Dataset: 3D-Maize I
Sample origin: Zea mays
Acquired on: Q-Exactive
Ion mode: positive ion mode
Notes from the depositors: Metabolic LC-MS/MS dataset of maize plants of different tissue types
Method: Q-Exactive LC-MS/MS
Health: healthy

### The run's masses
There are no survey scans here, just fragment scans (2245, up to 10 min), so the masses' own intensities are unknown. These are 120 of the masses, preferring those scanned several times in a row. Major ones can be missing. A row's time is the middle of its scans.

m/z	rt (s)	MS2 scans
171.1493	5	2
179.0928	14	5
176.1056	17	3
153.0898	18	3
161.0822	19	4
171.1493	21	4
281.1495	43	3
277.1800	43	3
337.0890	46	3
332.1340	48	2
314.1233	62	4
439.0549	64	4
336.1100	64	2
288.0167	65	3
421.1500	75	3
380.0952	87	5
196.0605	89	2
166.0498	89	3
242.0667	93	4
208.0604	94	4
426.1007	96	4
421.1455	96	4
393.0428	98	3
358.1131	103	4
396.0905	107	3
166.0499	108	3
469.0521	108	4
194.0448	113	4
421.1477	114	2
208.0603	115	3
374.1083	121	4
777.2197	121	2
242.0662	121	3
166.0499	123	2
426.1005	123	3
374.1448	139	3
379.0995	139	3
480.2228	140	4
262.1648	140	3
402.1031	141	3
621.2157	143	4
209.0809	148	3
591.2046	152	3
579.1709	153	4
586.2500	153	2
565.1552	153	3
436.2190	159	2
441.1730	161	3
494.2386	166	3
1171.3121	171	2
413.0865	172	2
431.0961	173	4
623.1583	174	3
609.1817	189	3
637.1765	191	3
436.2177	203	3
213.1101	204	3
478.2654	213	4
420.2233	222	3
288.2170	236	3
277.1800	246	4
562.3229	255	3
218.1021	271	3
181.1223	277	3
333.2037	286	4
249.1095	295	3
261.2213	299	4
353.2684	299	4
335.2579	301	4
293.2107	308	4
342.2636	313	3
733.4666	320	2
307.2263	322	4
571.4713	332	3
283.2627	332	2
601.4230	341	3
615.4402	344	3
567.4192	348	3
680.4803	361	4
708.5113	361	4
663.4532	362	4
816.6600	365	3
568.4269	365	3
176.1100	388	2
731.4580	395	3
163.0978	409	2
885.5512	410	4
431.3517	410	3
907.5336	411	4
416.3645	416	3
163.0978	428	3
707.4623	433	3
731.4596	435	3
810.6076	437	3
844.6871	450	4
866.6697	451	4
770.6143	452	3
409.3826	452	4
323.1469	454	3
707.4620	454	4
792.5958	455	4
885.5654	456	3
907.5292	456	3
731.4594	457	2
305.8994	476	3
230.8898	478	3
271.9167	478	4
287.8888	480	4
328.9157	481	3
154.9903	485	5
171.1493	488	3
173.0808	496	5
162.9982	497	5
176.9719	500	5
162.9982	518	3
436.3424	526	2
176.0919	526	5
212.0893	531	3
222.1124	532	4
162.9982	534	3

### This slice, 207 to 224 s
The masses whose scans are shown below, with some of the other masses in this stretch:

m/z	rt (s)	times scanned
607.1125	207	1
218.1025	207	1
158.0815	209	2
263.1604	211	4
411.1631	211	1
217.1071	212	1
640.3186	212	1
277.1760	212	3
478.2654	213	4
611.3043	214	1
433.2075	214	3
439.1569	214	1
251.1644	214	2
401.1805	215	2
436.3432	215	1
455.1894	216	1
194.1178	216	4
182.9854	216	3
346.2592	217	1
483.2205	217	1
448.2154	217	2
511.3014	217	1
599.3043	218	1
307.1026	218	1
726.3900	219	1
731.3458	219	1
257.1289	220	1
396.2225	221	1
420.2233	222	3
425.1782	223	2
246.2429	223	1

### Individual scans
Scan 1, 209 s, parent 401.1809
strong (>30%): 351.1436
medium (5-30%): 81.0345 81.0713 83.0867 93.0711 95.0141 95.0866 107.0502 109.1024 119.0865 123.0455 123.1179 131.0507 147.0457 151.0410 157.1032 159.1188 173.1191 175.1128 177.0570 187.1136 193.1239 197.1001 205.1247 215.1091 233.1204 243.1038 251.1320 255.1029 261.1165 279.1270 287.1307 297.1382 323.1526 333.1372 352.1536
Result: Composition C19H29O9+; not identified further. A better scan would help confirm this.

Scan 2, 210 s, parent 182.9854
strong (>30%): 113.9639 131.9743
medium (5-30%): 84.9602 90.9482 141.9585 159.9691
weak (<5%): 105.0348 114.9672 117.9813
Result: Likely inorganic or metal-containing ion. (p = 0.80)

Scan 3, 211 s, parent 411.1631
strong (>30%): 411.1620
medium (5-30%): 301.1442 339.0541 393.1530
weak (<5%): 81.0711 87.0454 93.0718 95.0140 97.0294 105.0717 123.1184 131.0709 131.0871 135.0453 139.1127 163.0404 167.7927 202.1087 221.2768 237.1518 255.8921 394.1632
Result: Best ion formula, uncertain: C18H28NaO9+. Another ion of the same compound would help confirm this.

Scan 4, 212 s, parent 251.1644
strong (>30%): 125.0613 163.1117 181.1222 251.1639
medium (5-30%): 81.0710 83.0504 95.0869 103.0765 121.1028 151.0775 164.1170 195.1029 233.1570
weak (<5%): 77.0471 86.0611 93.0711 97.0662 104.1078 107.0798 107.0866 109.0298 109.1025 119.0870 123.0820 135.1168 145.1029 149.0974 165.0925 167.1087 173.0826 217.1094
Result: C15H23O3+; most likely C15H22O3 as [M+H]+. No structure assigned.

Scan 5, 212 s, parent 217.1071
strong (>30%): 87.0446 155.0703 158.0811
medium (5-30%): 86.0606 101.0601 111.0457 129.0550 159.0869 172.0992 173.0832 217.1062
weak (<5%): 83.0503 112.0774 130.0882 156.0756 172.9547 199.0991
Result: Best ion formula, uncertain: C9H14N4NaO+. This spectrum alone may not be enough to confirm it.

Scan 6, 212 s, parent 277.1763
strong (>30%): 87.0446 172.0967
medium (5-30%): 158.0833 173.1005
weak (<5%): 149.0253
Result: Best ion formula, uncertain: C12H25N2O5+. (p = 0.90).
Peaks: m/z 87.0446 C4H7O2+; m/z 172.0967 C8H14NO3+

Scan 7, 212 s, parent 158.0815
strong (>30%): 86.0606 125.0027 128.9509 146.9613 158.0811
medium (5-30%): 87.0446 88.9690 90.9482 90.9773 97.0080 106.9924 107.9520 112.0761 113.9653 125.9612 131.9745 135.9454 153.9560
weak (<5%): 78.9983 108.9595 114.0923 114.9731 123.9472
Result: Best ion formula, uncertain: C7H12NO3+. Another ion of the same compound would help confirm this. Some main peaks are unassigned, so the spectrum may be mixed.

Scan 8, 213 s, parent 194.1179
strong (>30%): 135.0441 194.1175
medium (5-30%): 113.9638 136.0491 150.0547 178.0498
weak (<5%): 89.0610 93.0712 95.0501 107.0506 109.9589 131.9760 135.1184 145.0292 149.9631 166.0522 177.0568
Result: C11H16NO2+; most likely C11H15NO2 as [M+H]+. No structure assigned. (p = 0.71).
Peaks: m/z 135.0441 C8H7O2+ (loss of C3H9N); m/z 150.0547 C8H8NO2+ (loss of C3H8); m/z 194.1175 precursor

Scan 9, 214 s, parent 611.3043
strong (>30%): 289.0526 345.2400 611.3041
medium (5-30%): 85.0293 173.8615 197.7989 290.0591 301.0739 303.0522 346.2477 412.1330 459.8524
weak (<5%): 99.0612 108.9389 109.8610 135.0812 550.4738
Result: Best ion formula, uncertain: C29H48NaO12+. (p = 0.81). Likely class: Prenol lipids.
Peaks: m/z 85.0293 C4H5O2+; m/z 135.0812 C9H11O+; m/z 289.0526 C9H14NaO9+; m/z 345.2400 C20H34NaO3+; m/z 611.3041 precursor

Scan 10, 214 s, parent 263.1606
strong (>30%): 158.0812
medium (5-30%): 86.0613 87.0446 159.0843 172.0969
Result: Best ion formula, uncertain: C11H23N2O5+. (p = 0.80).
Peaks: m/z 87.0446 C4H7O2+; m/z 158.0812 C7H12NO3+; m/z 172.0969 C8H14NO3+ (loss of C3H9NO2)
Possible structures (probability): NCCOCCOCCNC(=O)CCCC(=O)O as [M+H]+: 0.06; 2-(butanoylamino)-5-ethoxy-5-oxopentanoic acid, CCCC(=O)NC(CCC(=O)OCC)C(=O)O as [M+NH4]+: 0.06; none of these: 0.88

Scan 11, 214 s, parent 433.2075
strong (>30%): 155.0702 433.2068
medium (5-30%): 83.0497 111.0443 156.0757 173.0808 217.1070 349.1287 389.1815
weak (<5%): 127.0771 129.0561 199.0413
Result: [M+H]+ of C20H32O10; best candidate, uncertain: 1,4,7,14,17,20-hexaoxacyclohexacosane-8,13,21,26-tetrone, O=C1CCCCC(=O)OCCOCCOC(=O)CCCCC(=O)OCCOCCO1. (p = 0.65). Likely class: Carboxylic acids and derivatives.
Peaks: m/z 83.0497 C5H7O+; m/z 111.0443 C6H7O2+; m/z 155.0702 C8H11O3+; m/z 173.0808 C8H13O4+; m/z 217.1070 C10H17O5+; m/z 349.1287 C18H21O7+; m/z 389.1815 C18H29O9+ (loss of C2H4O); m/z 433.2068 precursor
Possible structures for C20H32O10 [M+H]+ (probability): 1,4,7,14,17,20-hexaoxacyclohexacosane-8,13,21,26-tetrone, O=C1CCCCC(=O)OCCOCCOC(=O)CCCCC(=O)OCCOCCO1: 0.65; none of these: 0.35

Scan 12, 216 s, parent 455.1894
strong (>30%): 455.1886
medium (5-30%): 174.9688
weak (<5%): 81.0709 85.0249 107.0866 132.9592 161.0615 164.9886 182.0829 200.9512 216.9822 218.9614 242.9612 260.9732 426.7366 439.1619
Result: Composition C20H32NaO10+; not identified further. Another ion of the same compound would help confirm this.

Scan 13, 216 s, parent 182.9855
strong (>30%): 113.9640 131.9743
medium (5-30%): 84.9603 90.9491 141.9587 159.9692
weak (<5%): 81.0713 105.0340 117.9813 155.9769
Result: Likely inorganic or metal-containing ion. (p = 0.80)

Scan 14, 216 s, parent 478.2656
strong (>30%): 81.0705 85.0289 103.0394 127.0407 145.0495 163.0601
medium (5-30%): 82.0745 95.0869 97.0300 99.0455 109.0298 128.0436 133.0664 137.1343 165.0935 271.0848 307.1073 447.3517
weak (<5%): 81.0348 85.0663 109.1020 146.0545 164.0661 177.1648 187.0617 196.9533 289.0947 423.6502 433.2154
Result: C22H40NO10+; most likely C22H36O10 as [M+NH4]+. No structure assigned. A better scan would help confirm this. (p = 0.79).
Peaks: m/z 81.0705 C6H9+; m/z 85.0289 C4H5O2+; m/z 103.0394 C4H7O3+; m/z 145.0495 C6H9O4+; m/z 163.0601 C6H11O5+
Possible structures for C22H36O10 [M+NH4]+ (probability): C=CC(C)(CCC=C(C)C)OC1OC(COC(=O)CC(C)(O)CC(=O)O)C(O)C(O)C1O: 0.14; none of these: 0.86

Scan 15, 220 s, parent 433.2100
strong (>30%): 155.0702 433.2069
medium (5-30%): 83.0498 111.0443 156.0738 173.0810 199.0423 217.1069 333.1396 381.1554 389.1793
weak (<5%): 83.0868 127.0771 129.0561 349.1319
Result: Small ions: 155.0702 C8H11O3+, 111.0443 C6H7O2+, 83.0498 C5H7O+. Formula: undetermined. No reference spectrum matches.

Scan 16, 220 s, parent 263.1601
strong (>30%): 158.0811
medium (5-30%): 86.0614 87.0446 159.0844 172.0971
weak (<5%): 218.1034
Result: Best ion formula, uncertain: C11H23N2O5+. A better scan would help confirm this. (p = 0.81).
Peaks: m/z 87.0446 C4H7O2+; m/z 158.0811 C7H12NO3+; m/z 172.0971 C8H14NO3+ (loss of C3H9NO2); m/z 218.1034 C9H16NO5+ (loss of C2H7N)

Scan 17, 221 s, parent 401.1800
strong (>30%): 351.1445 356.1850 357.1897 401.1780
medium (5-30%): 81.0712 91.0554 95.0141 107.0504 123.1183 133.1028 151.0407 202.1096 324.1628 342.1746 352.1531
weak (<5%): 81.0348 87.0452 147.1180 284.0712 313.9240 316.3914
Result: Best ion formula, uncertain: C17H30NaO9+. A better scan would help confirm this.

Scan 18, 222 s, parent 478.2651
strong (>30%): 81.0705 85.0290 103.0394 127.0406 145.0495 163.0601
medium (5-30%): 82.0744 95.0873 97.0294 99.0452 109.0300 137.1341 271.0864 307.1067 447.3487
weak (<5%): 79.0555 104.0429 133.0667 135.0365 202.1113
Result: Composition C22H40NO10+; not identified further. A better scan would help confirm this. (p = 0.91).
Peaks: m/z 81.0705 C6H9+; m/z 85.0290 C4H5O2+; m/z 97.0294 C5H5O2+; m/z 99.0452 C5H7O2+; m/z 103.0394 C4H7O3+; m/z 145.0495 C6H9O4+; m/z 163.0601 C6H11O5+

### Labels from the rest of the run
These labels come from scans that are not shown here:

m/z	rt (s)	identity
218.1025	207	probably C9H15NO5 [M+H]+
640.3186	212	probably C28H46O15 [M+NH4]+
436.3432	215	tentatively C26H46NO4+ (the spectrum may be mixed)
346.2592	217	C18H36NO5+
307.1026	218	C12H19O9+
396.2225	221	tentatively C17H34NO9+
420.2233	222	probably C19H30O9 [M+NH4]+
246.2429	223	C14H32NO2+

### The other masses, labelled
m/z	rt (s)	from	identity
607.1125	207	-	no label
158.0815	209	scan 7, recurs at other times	tentatively C7H12NO3+ (the spectrum may be mixed) (perhaps background, or a peak's tail)
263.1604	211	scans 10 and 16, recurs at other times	tentatively C11H23N2O5+ (perhaps background, or a peak's tail)
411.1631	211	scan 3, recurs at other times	tentatively C18H28NaO9+ (perhaps background, or a peak's tail)
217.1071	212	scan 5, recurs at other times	tentatively C9H14N4NaO+ (perhaps background, or a peak's tail)
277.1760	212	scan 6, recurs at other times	tentatively C12H25N2O5+ (perhaps background, or a peak's tail)
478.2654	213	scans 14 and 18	probably C22H36O10 [M+NH4]+
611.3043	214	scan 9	tentatively C29H48NaO12+
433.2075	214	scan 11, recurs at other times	tentatively 1,4,7,14,17,20-hexaoxacyclohexacosane-8,13,21,26-tetrone, C20H32O10 [M+H]+, usually a lab contaminant (perhaps background, or a peak's tail)
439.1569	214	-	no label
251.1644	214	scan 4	probably C15H22O3 [M+H]+
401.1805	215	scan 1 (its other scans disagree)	probably C19H29O9+
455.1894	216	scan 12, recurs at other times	probably C20H32NaO10+ (perhaps background, or a peak's tail)
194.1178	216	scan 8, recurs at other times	probably C11H15NO2 [M+H]+ (perhaps background, or a peak's tail)
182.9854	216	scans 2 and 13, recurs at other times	probably an inorganic or metal-containing ion (perhaps background, or a peak's tail)
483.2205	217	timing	probably [M+Na]+ of the molecule that gives 478.2654 (C22H36O10)
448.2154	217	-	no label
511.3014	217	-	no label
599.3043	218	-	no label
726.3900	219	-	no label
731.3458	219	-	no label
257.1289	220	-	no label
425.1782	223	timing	probably [M+Na]+ of the molecule that gives 420.2233 (C19H30O9)

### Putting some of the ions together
- At 213 s, 2 masses probably come from one molecule, C22H36O10: 478.2654 [M+NH4]+ and 483.2205 [M+Na]+.
- At 222 s, 2 masses probably come from one molecule, C19H30O9: 420.2233 [M+NH4]+ and 425.1782 [M+Na]+.